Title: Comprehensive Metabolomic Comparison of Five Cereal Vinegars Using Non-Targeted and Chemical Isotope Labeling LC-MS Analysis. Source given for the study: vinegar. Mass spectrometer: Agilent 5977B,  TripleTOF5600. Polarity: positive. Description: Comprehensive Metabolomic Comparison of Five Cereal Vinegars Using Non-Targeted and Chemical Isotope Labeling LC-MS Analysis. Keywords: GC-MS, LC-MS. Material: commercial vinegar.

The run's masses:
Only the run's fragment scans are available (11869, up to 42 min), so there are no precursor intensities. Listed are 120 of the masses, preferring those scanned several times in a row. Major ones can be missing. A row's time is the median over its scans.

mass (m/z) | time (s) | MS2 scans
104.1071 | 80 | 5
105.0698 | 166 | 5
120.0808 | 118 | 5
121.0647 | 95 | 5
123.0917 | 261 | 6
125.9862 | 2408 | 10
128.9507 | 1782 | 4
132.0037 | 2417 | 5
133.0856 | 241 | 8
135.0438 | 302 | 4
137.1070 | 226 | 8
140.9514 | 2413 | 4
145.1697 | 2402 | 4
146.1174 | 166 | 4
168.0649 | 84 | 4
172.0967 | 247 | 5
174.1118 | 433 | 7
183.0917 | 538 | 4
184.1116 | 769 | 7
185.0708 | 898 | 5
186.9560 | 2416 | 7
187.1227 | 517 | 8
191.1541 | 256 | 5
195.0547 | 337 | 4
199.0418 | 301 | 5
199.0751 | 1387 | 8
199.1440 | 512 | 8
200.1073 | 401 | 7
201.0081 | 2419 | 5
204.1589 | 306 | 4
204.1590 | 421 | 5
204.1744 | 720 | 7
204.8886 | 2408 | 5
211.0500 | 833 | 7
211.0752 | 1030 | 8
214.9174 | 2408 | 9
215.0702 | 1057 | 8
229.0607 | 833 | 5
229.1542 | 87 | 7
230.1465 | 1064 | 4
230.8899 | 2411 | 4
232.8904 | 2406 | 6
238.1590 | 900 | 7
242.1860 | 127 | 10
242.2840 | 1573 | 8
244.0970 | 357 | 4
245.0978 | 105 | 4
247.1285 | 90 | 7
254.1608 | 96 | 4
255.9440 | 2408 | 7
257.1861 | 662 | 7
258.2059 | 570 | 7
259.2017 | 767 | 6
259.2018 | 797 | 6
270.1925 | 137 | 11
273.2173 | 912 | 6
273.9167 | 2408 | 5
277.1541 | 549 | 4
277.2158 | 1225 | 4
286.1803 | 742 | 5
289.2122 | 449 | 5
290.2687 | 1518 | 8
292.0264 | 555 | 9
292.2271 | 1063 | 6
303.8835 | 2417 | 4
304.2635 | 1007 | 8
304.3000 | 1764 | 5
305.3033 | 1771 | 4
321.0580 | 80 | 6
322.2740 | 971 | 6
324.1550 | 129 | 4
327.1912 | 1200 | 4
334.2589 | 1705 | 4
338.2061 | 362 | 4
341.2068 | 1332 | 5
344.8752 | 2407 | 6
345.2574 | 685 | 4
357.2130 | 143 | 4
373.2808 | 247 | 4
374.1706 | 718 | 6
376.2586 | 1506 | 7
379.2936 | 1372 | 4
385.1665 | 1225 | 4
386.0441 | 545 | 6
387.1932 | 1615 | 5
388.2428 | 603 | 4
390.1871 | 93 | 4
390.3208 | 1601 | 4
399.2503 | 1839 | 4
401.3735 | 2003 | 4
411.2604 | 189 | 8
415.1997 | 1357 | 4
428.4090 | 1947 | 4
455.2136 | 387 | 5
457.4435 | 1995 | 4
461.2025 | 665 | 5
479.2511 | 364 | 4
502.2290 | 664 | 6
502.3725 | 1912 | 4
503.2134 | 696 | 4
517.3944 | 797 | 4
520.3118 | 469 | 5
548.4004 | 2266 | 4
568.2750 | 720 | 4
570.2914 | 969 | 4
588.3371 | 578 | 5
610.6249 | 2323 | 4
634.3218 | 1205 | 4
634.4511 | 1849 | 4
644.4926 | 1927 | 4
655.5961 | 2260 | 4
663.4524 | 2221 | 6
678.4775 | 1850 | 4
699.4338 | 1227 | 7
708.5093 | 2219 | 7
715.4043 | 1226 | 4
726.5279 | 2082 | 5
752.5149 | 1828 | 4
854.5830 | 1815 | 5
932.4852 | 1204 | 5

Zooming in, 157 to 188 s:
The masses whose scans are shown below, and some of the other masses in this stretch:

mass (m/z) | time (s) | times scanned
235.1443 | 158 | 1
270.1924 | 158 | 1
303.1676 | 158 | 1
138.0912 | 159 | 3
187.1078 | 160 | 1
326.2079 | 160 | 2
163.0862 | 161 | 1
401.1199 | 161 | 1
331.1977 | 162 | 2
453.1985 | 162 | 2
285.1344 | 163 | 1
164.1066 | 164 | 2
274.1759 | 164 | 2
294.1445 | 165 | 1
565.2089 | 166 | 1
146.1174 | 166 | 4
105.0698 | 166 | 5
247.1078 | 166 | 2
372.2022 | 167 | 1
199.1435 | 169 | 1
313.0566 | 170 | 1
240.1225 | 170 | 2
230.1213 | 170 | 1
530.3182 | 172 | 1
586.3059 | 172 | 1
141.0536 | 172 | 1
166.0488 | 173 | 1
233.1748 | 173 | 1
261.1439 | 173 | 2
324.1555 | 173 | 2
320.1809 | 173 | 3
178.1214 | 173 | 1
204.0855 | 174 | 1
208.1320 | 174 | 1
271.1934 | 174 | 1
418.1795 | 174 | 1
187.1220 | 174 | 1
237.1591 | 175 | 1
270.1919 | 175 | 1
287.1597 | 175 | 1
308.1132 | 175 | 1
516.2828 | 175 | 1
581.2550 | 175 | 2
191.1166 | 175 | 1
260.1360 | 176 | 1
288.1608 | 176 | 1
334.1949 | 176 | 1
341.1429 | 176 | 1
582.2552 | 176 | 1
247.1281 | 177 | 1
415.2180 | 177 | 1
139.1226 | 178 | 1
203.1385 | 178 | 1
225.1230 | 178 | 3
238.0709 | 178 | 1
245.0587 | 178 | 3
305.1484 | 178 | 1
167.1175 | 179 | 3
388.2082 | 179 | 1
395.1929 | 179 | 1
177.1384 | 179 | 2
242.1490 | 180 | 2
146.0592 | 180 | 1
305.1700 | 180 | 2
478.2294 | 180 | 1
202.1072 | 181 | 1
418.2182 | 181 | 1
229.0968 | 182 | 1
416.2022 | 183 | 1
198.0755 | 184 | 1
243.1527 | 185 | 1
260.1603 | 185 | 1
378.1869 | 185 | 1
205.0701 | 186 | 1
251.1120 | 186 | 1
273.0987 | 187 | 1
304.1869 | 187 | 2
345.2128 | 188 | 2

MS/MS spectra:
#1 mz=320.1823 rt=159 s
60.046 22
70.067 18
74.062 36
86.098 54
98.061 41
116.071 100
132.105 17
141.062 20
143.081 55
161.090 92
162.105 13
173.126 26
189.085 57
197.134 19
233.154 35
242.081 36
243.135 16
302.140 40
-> Small ions: 143.081 C6H11N2O2+, 116.071 C5H10NO2+.

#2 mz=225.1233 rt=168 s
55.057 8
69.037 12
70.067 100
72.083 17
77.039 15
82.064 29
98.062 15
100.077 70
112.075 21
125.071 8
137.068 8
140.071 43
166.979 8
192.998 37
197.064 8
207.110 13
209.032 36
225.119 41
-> The ion is C11H17N2O3+. A better scan would help confirm this.

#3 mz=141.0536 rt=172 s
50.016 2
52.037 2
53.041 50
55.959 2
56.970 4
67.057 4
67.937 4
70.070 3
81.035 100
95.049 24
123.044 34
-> The ion is C7H9O3+.
Possible structures for C7H8O3 [M+H]+ (probability): COCc1ccc(C=O)o1 (0.20); 4-methoxycyclohex-4-ene-1,2-dione, COC1=CCC(=O)C(=O)C1 (0.04); 4-methoxycyclohex-4-ene-1,3-dione, COC1=CCC(=O)CC1=O (0.03); other (0.73)
Annotated peaks: 81.035 = C5H5O+ loss of C2H4O2; 95.049 = C6H7O+ loss of CH2O2; 123.044 = C7H7O2+ loss of H2O

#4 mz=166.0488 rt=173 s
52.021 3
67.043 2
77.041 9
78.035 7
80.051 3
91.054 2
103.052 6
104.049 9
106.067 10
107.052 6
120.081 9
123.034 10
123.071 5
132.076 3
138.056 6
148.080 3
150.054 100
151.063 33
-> Ion formula probably C8H8NO3+.

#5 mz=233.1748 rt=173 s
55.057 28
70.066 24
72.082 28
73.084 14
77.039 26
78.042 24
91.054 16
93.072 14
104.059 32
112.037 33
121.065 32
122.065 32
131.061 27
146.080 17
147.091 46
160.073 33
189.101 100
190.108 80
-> Small ions: 72.082 C4H10N+, 70.066 C4H8N+. Possible markers: 70.066 (proline immonium).

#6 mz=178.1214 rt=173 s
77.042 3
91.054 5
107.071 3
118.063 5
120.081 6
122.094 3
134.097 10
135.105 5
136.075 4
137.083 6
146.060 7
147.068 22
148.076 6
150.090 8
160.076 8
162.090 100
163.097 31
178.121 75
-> Ion formula probably C11H16NO+. This spectrum alone may not be enough to confirm it.

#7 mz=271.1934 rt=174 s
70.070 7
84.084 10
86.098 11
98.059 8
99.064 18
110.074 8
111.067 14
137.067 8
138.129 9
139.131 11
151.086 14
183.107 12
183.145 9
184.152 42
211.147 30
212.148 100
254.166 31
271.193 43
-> Precursor loses NH3 to 254.166. Small ions: 138.129 C9H16N+, 86.098 C5H12N+.

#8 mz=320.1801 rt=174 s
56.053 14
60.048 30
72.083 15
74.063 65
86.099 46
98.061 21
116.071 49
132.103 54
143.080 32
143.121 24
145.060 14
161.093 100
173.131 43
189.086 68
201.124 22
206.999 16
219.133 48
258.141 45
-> Likely formula C13H25N3O6 ([M+H]+, ion C13H26N3O6+).
Annotated peaks: 98.061 = C5H8NO+; 116.071 = C5H10NO2+; 132.103 = C6H14NO2+; 143.080 = C6H11N2O2+; 145.060 = C5H9N2O3+; 161.093 = C6H13N2O3+; 189.086 = C7H13N2O4+; 201.124 = C9H17N2O3+; 219.133 = C9H19N2O4+

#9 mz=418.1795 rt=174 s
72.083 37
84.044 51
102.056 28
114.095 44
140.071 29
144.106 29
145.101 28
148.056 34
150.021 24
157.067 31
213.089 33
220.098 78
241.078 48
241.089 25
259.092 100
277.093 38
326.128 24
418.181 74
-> Small ions: 145.101 C11H13+, 102.056 C4H8NO2+.

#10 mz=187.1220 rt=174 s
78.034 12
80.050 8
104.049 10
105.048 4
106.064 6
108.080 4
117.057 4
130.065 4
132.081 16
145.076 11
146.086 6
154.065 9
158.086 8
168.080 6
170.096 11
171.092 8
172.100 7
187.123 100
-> Ion formula probably C12H15N2+.
Annotated peaks: 78.034 = C5H4N+; 80.050 = C5H6N+; 104.049 = C7H6N+ loss of C5H9N; 106.064 = C7H8N+ loss of C5H7N; 108.080 = C7H10N+ loss of C5H5N; 130.065 = C9H8N+ loss of C3H7N; 132.081 = C9H10N+ loss of C3H5N; 145.076 = C9H9N2+ loss of C3H6; 170.096 = C12H12N+ loss of NH3; 171.092 = C11H11N2+ loss of CH4; 187.123 = C12H15N2+ (precursor)

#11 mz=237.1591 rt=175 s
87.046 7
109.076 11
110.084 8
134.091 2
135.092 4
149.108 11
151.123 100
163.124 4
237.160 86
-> The ion is C13H21N2O2+.
Annotated peaks: 109.076 = C6H9N2+; 135.092 = C8H11N2+; 149.108 = C9H13N2+ loss of C4H8O2; 151.123 = C9H15N2+ loss of C4H6O2; 237.160 = C13H21N2O2+ (precursor)

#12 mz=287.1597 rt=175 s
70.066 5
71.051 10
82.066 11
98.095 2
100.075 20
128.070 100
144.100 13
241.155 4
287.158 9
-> Likely formula C13H22N2O5 ([M+H]+, ion C13H23N2O5+).
Annotated peaks: 70.066 = C4H8N+; 82.066 = C5H8N+; 100.075 = C5H10NO+; 128.070 = C6H10NO2+; 287.158 = C13H23N2O5+ (precursor)

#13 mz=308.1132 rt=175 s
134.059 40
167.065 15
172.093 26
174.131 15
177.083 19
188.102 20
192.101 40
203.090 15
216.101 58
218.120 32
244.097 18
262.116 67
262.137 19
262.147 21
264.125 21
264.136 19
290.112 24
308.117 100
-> Precursor loses CO2 to 264.125, CH2O2 + H2O to 244.097.

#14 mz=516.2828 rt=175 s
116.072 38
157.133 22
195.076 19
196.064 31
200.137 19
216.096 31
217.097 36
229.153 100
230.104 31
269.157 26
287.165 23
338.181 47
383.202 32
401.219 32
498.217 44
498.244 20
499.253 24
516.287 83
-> Unassigned.

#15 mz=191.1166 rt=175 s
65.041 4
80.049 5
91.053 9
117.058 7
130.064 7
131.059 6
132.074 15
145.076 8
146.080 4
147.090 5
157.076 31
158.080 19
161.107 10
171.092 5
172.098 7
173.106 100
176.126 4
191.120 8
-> Ion formula probably C11H15N2O+. Another ion of the same compound would help confirm this.

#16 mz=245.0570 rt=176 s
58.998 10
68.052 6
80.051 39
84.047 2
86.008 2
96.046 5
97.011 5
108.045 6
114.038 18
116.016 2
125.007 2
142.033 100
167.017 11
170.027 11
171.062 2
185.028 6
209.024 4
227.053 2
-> Likely formula C9H12N2O4S ([M+H]+, ion C9H13N2O4S+).
Possible structures for C9H12N2O4S [M+H]+ (probability): O=C(O)CNC(=O)C1CSC2CCC(=O)N21 (in silico) (0.10); O=C(O)CNC(=O)C12CCC(=O)N1CCS2 (in silico) (0.05); other (0.85)
Annotated peaks: 96.046 = C5H6NO+; 97.011 = C5H5S+; 108.045 = C6H6NO+; 114.038 = C5H8NS+; 142.033 = C6H8NOS+; 167.017 = C8H7O2S+ loss of CH6N2O2; 170.027 = C7H8NO2S+ loss of C2H5NO2; 185.028 = C8H9O3S+ loss of CH4N2O

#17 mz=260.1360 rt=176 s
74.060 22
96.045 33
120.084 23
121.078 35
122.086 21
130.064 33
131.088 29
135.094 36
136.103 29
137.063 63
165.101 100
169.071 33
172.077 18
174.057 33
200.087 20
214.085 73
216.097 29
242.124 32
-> Small ions: 96.045 C5H6NO+, 74.060 C3H8NO+.

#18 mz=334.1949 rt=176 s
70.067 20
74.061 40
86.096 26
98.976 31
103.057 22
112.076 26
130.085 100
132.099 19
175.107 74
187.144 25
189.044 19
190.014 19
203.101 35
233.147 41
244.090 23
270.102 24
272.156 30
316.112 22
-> Small ions: 86.096 C5H12N+, 74.061 C3H8NO+. Possible markers: 86.096 (leucine or isoleucine immonium).

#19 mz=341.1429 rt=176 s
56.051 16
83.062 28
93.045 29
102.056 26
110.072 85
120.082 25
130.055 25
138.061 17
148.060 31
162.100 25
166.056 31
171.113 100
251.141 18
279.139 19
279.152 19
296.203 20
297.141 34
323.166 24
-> Small ions: 120.082 C8H10N+, 102.056 C4H8NO2+, 83.062 C4H7N2+. Possible markers: 120.082 (phenylalanine immonium).

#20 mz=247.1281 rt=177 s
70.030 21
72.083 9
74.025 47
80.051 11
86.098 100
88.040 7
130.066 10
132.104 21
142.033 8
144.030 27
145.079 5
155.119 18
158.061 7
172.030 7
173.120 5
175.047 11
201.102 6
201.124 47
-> The ion is C10H19N2O5+. A better scan would help confirm this. Some main peaks are unassigned, so the spectrum may be mixed.

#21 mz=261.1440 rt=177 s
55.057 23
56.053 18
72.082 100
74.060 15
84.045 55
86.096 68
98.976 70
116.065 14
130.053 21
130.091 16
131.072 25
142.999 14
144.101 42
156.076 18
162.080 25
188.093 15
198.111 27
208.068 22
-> Likely formula C11H20N2O5 ([M+H]+, ion C11H21N2O5+). Likely class: Carboxylic acids and derivatives. A better scan would help confirm this.
Possible structures for C11H20N2O5 [M+H]+ (probability): gamma-Glu-Ile, CCC(C)C(NC(=O)CCC(N)C(=O)O)C(=O)O (0.14); gamma-Glutamylleucine, CC(C)CC(NC(=O)CCC(N)C(=O)O)C(=O)O (0.09); other (0.77)
Annotated peaks: 72.082 = C4H10N+; 74.060 = C3H8NO+; 84.045 = C4H6NO+; 86.096 = C5H12N+; 131.072 = C6H11O3+; 142.999 = C5H3O5+; 144.101 = C7H14NO2+; 188.093 = C8H14NO4+ loss of C3H7NO; 198.111 = C10H16NO3+ loss of CH5NO2

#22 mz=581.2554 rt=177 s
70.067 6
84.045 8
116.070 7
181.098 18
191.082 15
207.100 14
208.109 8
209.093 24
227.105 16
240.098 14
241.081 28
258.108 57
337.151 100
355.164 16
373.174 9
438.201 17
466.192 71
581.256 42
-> Likely formula C25H36N6O10 ([M+H]+, ion C25H37N6O10+).
Annotated peaks: 84.045 = C4H6NO+; 116.070 = C5H10NO2+; 181.098 = C9H13N2O2+; 191.082 = C10H11N2O2+; 209.093 = C10H13N2O3+; 227.105 = C11H11N6+; 240.098 = C10H14N3O4+; 258.108 = C10H16N3O5+; 466.192 = C20H28N5O8+; 581.256 = C25H37N6O10+ (precursor)

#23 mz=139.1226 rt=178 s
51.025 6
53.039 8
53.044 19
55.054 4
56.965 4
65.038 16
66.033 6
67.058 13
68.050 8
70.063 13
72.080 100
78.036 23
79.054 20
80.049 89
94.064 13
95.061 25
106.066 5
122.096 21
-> Likely formula C8H14N2 ([M+H]+, ion C8H15N2+).
Annotated peaks: 53.039 = C4H5+ loss of C4H10N2; 65.038 = C5H5+ loss of C3H10N2; 66.033 = C4H4N+ loss of C4H11N; 68.050 = C4H6N+ loss of C4H9N; 72.080 = C4H10N+ loss of C4H5N; 79.054 = C6H7+ loss of C2H8N2; 80.049 = C5H6N+ loss of C3H9N; 94.064 = C6H8N+ loss of C2H7N; 95.061 = C5H7N2+ loss of C3H8; 122.096 = C8H12N+ loss of NH3

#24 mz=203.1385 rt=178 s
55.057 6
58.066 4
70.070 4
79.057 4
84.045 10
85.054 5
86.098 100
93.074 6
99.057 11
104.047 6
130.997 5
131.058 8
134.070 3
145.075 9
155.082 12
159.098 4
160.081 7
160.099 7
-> Ion formula probably C9H19N2O3+. This spectrum alone may not be enough to confirm it.

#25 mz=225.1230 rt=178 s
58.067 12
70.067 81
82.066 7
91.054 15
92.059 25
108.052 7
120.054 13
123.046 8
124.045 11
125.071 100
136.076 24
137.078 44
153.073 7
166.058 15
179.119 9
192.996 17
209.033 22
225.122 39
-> Likely formula C11H16N2O3 ([M+H]+, ion C11H17N2O3+).

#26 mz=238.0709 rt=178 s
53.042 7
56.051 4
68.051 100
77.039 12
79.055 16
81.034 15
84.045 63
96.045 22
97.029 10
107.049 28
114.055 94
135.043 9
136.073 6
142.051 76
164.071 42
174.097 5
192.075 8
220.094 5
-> The ion is C11H12NO5+. Likely class: Carboxylic acids and derivatives.
Annotated peaks: 56.051 = C3H6N+; 77.039 = C6H5+; 79.055 = C6H7+; 81.034 = C5H5O+; 84.045 = C4H6NO+; 96.045 = C5H6NO+; 97.029 = C5H5O2+; 107.049 = C7H7O+; 114.055 = C5H8NO2+; 142.051 = C6H8NO3+ loss of C5H4O2; 164.071 = C9H10NO2+ loss of C2H2O3

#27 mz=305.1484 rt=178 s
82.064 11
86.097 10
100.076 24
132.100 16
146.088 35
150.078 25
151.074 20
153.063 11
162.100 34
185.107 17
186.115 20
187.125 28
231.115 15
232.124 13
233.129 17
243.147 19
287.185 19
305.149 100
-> Small ions: 86.097 C5H12N+. Possible markers: 86.097 (leucine or isoleucine immonium).

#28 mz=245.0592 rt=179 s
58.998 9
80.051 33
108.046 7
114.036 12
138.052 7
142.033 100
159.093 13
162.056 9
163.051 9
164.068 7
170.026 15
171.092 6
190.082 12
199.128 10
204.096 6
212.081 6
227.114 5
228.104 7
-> Ion formula probably C9H13N2O4S+.
Annotated peaks: 80.051 = C5H6N+; 114.036 = C5H8NS+; 142.033 = C6H8NOS+; 162.056 = C9H8NO2+; 163.051 = C8H7N2O2+; 170.026 = C7H8NO2S+ loss of C2H5NO2

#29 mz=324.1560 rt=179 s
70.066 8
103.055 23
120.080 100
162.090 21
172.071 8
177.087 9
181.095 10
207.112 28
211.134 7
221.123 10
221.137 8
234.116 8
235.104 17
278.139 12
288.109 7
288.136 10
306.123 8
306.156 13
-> Small ions: 172.071 C6H10N3O3+, 103.055 C8H7+, 70.066 C4H8N+.

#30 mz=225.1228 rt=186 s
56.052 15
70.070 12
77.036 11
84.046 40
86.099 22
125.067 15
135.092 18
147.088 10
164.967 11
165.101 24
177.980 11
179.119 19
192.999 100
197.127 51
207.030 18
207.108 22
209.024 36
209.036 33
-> Likely formula C11H16N2O3 ([M+H]+, ion C11H17N2O3+). Some main peaks are unassigned, so the spectrum may be mixed.

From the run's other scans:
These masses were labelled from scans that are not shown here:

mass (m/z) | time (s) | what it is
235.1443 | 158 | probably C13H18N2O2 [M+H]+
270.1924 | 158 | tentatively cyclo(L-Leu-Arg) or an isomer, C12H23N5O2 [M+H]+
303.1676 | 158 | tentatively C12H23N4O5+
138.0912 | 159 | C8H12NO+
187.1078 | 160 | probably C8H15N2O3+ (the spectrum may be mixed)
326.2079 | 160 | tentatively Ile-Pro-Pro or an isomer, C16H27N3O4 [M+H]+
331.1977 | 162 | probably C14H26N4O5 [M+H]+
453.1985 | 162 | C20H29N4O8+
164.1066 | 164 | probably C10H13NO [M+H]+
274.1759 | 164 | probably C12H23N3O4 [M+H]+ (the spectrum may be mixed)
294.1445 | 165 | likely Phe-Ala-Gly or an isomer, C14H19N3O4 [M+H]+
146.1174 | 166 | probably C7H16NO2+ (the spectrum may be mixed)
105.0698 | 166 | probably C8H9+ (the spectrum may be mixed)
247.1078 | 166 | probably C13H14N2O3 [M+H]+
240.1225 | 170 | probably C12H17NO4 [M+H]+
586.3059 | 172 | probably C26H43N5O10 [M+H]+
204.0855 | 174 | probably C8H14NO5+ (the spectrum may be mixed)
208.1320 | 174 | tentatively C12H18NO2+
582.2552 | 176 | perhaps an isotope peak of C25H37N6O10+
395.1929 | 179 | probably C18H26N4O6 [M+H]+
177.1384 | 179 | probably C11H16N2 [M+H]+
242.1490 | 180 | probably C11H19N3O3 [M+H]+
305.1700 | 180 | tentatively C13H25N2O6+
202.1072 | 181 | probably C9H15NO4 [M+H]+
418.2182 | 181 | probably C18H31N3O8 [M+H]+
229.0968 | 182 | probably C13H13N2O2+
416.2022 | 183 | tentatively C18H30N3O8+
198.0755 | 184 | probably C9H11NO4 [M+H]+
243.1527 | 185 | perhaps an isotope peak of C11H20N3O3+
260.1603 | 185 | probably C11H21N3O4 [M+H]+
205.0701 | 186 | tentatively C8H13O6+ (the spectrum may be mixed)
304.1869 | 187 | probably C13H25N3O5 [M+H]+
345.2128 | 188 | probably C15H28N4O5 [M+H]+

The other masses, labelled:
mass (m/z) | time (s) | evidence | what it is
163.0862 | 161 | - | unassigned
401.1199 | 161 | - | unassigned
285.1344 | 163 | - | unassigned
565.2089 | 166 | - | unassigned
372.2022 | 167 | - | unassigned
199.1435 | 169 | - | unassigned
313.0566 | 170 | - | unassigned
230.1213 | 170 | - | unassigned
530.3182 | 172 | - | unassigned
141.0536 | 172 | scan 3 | C7H9O3+
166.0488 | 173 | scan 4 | tentatively C8H8NO3+
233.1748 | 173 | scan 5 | unassigned
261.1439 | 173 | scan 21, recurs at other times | probably C11H20N2O5 [M+H]+ (perhaps background, or a peak's tail)
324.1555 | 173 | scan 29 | unassigned
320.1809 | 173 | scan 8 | probably C13H25N3O6 [M+H]+
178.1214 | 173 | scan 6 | tentatively C11H16NO+
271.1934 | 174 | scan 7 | unassigned
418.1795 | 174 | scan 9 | unassigned
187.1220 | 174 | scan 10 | tentatively C12H15N2+
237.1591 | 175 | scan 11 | C13H21N2O2+
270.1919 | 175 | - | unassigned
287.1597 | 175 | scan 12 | probably C13H22N2O5 [M+H]+
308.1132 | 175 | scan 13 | unassigned
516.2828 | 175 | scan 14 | unassigned
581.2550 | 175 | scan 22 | probably C25H36N6O10 [M+H]+
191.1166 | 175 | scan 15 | tentatively C11H15N2O+
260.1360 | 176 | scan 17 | unassigned
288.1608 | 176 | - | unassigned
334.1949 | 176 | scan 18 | unassigned
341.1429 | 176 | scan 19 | unassigned
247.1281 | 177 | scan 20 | probably C10H19N2O5+ (the spectrum may be mixed)
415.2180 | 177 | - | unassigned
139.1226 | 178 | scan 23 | probably C8H14N2 [M+H]+
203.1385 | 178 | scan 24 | tentatively C9H19N2O3+
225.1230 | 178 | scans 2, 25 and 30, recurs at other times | probably C11H16N2O3 [M+H]+ (perhaps background, or a peak's tail)
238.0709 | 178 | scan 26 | C11H12NO5+
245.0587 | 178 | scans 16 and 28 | probably C9H12N2O4S [M+H]+
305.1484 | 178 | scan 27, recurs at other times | unassigned (perhaps background, or a peak's tail)
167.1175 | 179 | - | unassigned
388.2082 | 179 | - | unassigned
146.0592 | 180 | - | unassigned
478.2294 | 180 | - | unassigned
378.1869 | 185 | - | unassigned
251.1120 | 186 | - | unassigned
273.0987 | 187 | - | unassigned